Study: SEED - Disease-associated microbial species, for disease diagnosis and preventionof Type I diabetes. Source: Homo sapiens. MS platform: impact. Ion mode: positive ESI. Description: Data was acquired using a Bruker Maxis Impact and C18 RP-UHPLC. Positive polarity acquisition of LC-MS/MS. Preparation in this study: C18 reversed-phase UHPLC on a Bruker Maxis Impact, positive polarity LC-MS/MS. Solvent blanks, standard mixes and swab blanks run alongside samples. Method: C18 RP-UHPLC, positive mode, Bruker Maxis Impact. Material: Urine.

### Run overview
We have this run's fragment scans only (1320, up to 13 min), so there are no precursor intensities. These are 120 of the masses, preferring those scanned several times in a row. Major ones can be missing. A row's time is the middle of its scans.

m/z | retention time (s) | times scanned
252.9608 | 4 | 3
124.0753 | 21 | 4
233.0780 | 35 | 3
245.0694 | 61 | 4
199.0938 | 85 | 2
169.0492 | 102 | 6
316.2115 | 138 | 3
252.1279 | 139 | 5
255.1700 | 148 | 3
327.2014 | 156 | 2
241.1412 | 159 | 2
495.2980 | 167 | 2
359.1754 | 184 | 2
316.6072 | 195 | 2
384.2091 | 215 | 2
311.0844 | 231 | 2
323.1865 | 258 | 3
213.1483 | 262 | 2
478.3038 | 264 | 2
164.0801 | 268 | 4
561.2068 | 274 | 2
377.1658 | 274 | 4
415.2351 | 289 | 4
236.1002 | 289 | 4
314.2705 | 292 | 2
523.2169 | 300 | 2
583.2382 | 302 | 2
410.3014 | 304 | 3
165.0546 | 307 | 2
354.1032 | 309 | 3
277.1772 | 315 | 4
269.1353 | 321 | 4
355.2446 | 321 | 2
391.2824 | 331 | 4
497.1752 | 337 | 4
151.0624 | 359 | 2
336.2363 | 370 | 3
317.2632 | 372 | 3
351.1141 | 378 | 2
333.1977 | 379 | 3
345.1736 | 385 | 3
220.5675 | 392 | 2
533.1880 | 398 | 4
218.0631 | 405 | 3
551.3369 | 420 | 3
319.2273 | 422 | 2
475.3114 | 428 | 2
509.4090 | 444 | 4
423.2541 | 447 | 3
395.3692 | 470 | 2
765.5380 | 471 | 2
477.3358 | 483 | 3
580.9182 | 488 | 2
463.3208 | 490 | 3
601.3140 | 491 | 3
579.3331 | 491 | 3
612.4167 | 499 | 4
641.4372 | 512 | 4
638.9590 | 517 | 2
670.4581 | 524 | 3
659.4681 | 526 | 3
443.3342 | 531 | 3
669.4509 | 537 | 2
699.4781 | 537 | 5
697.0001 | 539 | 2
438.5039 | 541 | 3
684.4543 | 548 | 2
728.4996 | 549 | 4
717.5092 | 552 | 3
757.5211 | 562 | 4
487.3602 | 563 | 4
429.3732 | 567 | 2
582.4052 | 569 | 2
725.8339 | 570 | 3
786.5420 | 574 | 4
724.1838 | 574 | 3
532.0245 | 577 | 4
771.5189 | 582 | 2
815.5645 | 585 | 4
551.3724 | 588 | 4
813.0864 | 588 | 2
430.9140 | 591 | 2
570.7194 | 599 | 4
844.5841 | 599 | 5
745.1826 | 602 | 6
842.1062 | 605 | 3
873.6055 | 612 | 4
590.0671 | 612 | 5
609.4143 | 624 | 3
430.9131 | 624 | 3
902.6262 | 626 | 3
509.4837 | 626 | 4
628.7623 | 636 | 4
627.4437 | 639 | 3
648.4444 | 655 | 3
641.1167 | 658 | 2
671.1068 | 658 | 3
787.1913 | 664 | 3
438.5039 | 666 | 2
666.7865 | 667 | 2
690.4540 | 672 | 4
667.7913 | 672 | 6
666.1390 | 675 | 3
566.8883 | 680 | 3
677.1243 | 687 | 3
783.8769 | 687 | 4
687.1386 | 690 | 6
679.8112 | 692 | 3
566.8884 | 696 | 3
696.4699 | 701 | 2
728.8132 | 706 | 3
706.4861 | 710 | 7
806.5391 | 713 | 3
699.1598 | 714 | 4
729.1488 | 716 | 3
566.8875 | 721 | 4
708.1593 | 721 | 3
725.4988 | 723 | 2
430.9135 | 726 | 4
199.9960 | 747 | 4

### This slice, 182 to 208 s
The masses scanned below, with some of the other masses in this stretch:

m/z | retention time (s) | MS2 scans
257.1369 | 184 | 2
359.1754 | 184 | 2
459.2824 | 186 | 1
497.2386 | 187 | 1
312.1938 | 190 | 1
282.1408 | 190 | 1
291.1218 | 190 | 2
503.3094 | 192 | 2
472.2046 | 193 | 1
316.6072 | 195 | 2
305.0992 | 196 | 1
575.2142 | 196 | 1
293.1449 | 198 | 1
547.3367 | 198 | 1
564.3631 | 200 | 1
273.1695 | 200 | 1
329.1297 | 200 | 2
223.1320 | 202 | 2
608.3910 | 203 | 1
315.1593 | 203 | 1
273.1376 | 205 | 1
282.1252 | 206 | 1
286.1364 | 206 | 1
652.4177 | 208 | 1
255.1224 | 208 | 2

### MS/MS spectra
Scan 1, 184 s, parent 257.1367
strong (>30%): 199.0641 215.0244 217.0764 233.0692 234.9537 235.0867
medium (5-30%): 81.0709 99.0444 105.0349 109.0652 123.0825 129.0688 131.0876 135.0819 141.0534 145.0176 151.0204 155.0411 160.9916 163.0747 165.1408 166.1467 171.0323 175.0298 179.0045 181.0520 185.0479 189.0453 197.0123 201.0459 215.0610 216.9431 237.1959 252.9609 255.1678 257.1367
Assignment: Low-mass fragments fit 165.1408 C10H17N2+, 123.0825 C8H11O+, 81.0709 C6H9+.

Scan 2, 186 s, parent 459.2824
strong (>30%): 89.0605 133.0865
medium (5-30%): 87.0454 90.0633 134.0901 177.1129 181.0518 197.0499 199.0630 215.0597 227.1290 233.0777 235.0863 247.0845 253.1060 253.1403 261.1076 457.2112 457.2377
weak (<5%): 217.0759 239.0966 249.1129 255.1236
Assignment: [M+H]+ of C20H42O11, probably decaethylene glycol, OCCOCCOCCOCCOCCOCCOCCOCCOCCOCCO. A better scan would help confirm this. Estimated probability 0.76.
Chance of each structure for C20H42O11 [M+H]+: 0.76 decaethylene glycol, OCCOCCOCCOCCOCCOCCOCCOCCOCCOCCO | 0.24 other
Peaks: 87.0454 = C4H7O2+ | 89.0605 = C4H9O2+ | 133.0865 = C6H13O3+ | 177.1129 = C8H17O4+ | 181.0518 = C9H9O4+ | 227.1290 = C12H19O4+ | 249.1129 = C14H17O4+

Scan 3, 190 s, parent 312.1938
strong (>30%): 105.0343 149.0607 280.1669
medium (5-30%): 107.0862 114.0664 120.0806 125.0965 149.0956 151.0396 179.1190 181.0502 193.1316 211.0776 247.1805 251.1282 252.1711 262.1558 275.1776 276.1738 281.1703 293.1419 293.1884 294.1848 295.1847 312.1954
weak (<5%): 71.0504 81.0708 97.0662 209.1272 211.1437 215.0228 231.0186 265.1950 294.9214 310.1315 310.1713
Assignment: Ion formula probably C15H26N3O4+. This spectrum alone may not be enough to confirm it. Estimated probability 0.53.
Chance of each structure for C15H25N3O4 [M+H]+: 0.36 Val-pro-pro, CC(C)C(N)C(=O)N1CCCC1C(=O)N1CCCC1C(=O)O | 0.64 other
Peaks: 71.0504 = C4H7O+ | 81.0708 = C6H9+ | 97.0662 = C6H9O+ | 105.0343 = C7H5O+ | 107.0862 = C8H11+ | 114.0664 = C4H8N3O+ | 120.0806 = C8H10N+ | 125.0965 = C8H13O+ | 149.0607 = C9H9O2+ | 149.0956 = C10H13O+ | 151.0396 = C8H7O3+ | 179.1190 = C10H15N2O+ | 181.0502 = C9H9O4+ | 209.1272 = C11H17N2O2+ | 211.1437 = C11H19N2O2+ | 251.1282 = C14H19O4+ (loss of CH7N3) | 252.1711 = C13H22N3O2+ (loss of C2H4O2) | 262.1558 = C14H20N3O2+ | 276.1738 = C15H22N3O2+ (loss of 2 H2O) | 280.1669 = C14H22N3O3+ (loss of CH4O) | 294.1848 = C15H24N3O3+ (loss of H2O) | 312.1954 = precursor

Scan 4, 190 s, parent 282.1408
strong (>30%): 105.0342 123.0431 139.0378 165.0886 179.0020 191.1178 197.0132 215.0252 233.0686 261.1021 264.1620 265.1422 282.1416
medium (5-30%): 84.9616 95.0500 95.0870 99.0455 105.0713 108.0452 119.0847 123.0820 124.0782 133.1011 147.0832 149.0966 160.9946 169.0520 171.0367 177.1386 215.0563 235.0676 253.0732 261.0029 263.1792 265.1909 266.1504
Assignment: Low-mass fragments fit 95.0870 C7H11+.

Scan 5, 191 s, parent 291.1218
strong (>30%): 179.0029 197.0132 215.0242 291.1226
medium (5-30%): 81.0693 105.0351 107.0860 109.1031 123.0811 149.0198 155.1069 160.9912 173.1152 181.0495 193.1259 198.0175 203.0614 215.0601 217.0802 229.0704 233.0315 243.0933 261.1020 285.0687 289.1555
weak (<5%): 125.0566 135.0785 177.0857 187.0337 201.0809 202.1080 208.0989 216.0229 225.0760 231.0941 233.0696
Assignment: Reads as metal adduct ion. Estimated probability 0.54.

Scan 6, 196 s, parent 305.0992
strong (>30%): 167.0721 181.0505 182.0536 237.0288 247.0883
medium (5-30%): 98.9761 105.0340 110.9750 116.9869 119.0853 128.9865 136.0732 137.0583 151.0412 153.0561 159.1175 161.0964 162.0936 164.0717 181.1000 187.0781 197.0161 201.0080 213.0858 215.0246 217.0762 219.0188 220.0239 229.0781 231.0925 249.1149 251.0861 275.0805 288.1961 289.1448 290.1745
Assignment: Reads as calcium adduct ion (CaC11H23NO4S+). Estimated probability 0.57.

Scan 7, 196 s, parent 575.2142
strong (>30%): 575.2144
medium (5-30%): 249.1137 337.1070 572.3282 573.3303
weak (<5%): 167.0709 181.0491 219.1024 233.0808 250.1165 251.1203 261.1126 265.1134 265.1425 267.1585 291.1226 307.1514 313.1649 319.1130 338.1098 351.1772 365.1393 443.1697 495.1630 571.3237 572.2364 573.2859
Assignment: Composition C27H36NaO12+; not identified further. A better scan would help confirm this. Estimated probability 0.92.
Peaks: 167.0709 = C9H11O3+ | 219.1024 = C13H15O3+ | 249.1137 = C14H17O4+ | 319.1130 = C15H20NaO6+ | 575.2144 = precursor

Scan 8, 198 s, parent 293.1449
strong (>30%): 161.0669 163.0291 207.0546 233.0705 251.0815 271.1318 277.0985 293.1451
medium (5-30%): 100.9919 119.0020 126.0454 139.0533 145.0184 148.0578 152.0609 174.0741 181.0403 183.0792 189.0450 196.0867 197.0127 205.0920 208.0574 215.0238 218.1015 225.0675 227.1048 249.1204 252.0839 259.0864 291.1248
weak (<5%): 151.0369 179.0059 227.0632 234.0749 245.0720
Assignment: Reads as calcium adduct ion (CaC15H25O3+). Estimated probability 0.55.

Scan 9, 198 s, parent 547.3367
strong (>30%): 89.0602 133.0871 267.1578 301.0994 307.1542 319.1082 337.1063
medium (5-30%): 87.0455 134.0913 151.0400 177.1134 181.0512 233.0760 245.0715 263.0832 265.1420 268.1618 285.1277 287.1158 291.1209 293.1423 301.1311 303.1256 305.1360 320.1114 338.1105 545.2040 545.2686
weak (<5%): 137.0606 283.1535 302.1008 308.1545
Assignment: Composition C24H51O13+; not identified further.

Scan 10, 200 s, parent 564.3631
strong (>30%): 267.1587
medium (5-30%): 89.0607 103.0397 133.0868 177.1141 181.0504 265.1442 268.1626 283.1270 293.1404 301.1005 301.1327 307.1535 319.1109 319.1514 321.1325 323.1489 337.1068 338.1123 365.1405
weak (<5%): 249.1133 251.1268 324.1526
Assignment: [M+NH4]+ of C24H50O13; best candidate, uncertain: dodecaethylene glycol, OCCOCCOCCOCCOCCOCCOCCOCCOCCOCCOCCOCCO. Estimated probability 0.70. Class: Organooxygen compounds. A better scan would help confirm this.
Chance of each structure for C24H50O13 [M+NH4]+: 0.70 dodecaethylene glycol, OCCOCCOCCOCCOCCOCCOCCOCCOCCOCCOCCOCCO | 0.07 COC(COCCOCCOCCOCCOCCOCCOCCOCCOCCOCCO)OC | 0.04 OCCOCCOCCOCCOCCOCCCCOCCOCCOCCOCCOCCOO | 0.19 other
Peaks: 89.0607 = C4H9O2+ | 103.0397 = C4H7O3+ | 133.0868 = C6H13O3+ | 177.1141 = C8H17O4+ | 181.0504 = C9H9O4+ | 249.1133 = C14H17O4+ | 251.1268 = C14H19O4+ | 265.1442 = C15H21O4+ | 267.1587 = C15H23O4+ | 293.1404 = C16H21O5+ | 307.1535 = C17H23O5+

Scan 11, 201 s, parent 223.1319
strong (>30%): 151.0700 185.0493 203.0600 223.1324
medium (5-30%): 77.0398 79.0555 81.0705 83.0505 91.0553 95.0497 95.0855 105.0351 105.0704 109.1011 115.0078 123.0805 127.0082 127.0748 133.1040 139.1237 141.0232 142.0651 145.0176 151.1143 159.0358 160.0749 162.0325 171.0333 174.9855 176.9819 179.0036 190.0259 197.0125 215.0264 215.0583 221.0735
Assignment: Ion formula probably C11H20NaO3+. Some main peaks are unassigned, so the spectrum may be mixed.

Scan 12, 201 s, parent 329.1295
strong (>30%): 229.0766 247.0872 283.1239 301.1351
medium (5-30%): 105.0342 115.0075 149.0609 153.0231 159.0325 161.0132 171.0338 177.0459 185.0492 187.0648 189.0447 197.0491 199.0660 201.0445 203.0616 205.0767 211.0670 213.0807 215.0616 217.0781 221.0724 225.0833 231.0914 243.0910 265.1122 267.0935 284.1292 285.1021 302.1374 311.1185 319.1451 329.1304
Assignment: Neutral losses: CO to 301.1351, CH2O2 to 283.1239, CH2O2 + H2O to 265.1122. Ranked ion formulas (unconfirmed): C18H18FN2O3+ 0.70; C12H27O6P2+ 0.22. Top candidate: [M+H]+ of C18H17FN2O3. Assuming C18H18FN2O3+: assigned ions: 311.1185 C18H16FN2O2+, 301.1351 C17H18FN2O2+, 285.1021 C16H14FN2O2+, 283.1239 C17H16FN2O+, 267.0935 C16H12FN2O+, 265.1122 C17H14FN2+, 225.0833 C14H10FN2+, 213.0807 C13H10FN2+, 211.0670 C13H8FN2+, 203.0616 C11H8FN2O+, 201.0445 C11H6FN2O+, 199.0660 C12H8FN2+, 189.0447 C10H6FN2O+.

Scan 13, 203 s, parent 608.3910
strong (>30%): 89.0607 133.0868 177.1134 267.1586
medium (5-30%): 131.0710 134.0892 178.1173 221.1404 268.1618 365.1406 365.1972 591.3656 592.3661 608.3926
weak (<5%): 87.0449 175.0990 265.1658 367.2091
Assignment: [M+NH4]+ of C26H54O14; best candidate, uncertain: HO-PEG13-OH, OCCOCCOCCOCCOCCOCCOCCOCCOCCOCCOCCOCCOCCO. Estimated probability 0.62. Class: Organooxygen compounds.
Chance of each structure for C26H54O14 [M+NH4]+: 0.62 HO-PEG13-OH, OCCOCCOCCOCCOCCOCCOCCOCCOCCOCCOCCOCCOCCO | 0.38 other
Peaks: 87.0449 = C4H7O2+ | 89.0607 = C4H9O2+ | 131.0710 = C6H11O3+ | 133.0868 = C6H13O3+ | 177.1134 = C8H17O4+ | 221.1404 = C10H21O5+ | 265.1658 = C12H25O6+ | 267.1586 = C15H23O4+ | 591.3656 = C26H55O14+ (loss of NH3) | 608.3926 = precursor

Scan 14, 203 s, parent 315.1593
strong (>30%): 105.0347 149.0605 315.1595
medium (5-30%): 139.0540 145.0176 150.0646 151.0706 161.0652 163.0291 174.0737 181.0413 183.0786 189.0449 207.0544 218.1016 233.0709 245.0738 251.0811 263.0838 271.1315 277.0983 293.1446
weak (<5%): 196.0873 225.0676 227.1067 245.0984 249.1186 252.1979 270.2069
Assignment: Ion formula probably C19H23O4+. Estimated probability 0.50.
Peaks: 105.0347 = C7H5O+ | 139.0540 = C11H7+ | 149.0605 = C9H9O2+ | 183.0786 = C13H11O+ | 227.1067 = C15H15O2+ (loss of C4H8O2) | 245.0984 = C18H13O+ | 271.1315 = C17H19O3+ (loss of C2H4O) | 315.1595 = precursor

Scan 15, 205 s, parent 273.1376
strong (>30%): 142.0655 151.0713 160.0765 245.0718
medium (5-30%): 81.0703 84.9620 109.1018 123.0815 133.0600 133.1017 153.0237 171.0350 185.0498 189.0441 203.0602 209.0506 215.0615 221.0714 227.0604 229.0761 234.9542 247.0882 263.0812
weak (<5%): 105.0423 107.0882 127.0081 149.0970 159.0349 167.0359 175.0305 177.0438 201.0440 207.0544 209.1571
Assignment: Reads as calcium adduct ion (CaC12H25O4+). Estimated probability 0.55.

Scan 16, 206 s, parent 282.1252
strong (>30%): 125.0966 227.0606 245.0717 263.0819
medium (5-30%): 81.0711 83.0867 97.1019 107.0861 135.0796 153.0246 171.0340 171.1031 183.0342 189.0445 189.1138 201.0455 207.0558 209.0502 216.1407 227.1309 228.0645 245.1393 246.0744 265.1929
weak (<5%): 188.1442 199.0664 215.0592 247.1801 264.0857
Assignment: Low-mass fragments fit 97.1019 C7H13+, 83.0867 C6H11+, 81.0711 C6H9+. Ranked ion formulas (unconfirmed): C15H21ClNO2+ 0.31.

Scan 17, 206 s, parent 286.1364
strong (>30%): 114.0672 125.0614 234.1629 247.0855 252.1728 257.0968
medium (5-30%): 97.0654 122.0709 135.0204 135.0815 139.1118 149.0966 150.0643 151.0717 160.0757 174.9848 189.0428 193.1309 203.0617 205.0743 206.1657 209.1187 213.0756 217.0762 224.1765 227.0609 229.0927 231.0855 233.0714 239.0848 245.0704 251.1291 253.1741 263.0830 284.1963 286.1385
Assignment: Neutral losses: C3H9N to 227.0609. Low-mass fragments fit 125.0614 C7H9O2+.

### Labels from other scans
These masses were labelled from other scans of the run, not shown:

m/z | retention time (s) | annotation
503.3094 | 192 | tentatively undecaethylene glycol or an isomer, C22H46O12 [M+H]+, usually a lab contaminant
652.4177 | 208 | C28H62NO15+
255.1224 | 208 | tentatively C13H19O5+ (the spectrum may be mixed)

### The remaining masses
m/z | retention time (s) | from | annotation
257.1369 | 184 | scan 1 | unknown
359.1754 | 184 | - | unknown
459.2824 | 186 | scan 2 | likely decaethylene glycol, C20H42O11 [M+H]+, usually a lab contaminant
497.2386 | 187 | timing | probably [M+K]+ of the molecule that gives 459.2824 (likely decaethylene glycol), usually a lab contaminant
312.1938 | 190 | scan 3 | tentatively C15H26N3O4+
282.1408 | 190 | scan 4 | unknown
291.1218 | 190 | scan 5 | probably a metal adduct ion
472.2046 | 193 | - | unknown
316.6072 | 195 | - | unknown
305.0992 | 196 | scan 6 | probably a calcium adduct ion
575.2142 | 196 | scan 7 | probably C27H36NaO12+
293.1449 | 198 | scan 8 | probably a calcium adduct ion
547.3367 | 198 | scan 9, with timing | probably [M+H]+ of the molecule that gives 564.3631 (tentatively dodecaethylene glycol), usually a lab contaminant
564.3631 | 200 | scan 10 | tentatively dodecaethylene glycol, C24H50O13 [M+NH4]+, usually a lab contaminant
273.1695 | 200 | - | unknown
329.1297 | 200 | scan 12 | unknown
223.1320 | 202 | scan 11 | tentatively C11H20NaO3+ (the spectrum may be mixed)
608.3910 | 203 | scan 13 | tentatively HO-PEG13-OH, C26H54O14 [M+NH4]+, usually a lab contaminant
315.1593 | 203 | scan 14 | tentatively C19H23O4+
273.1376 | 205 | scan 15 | probably a calcium adduct ion
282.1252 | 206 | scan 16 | unknown
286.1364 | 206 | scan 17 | unknown

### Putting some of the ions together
- At 186 s, 2 masses probably come from one molecule, likely decaethylene glycol (C20H42O11), usually a lab contaminant: 459.2824 [M+H]+ and 497.2386 [M+K]+.
- At 200 s, 2 masses probably come from one molecule, tentatively dodecaethylene glycol (C24H50O13), usually a lab contaminant: 564.3631 [M+NH4]+ and 547.3367 [M+H]+.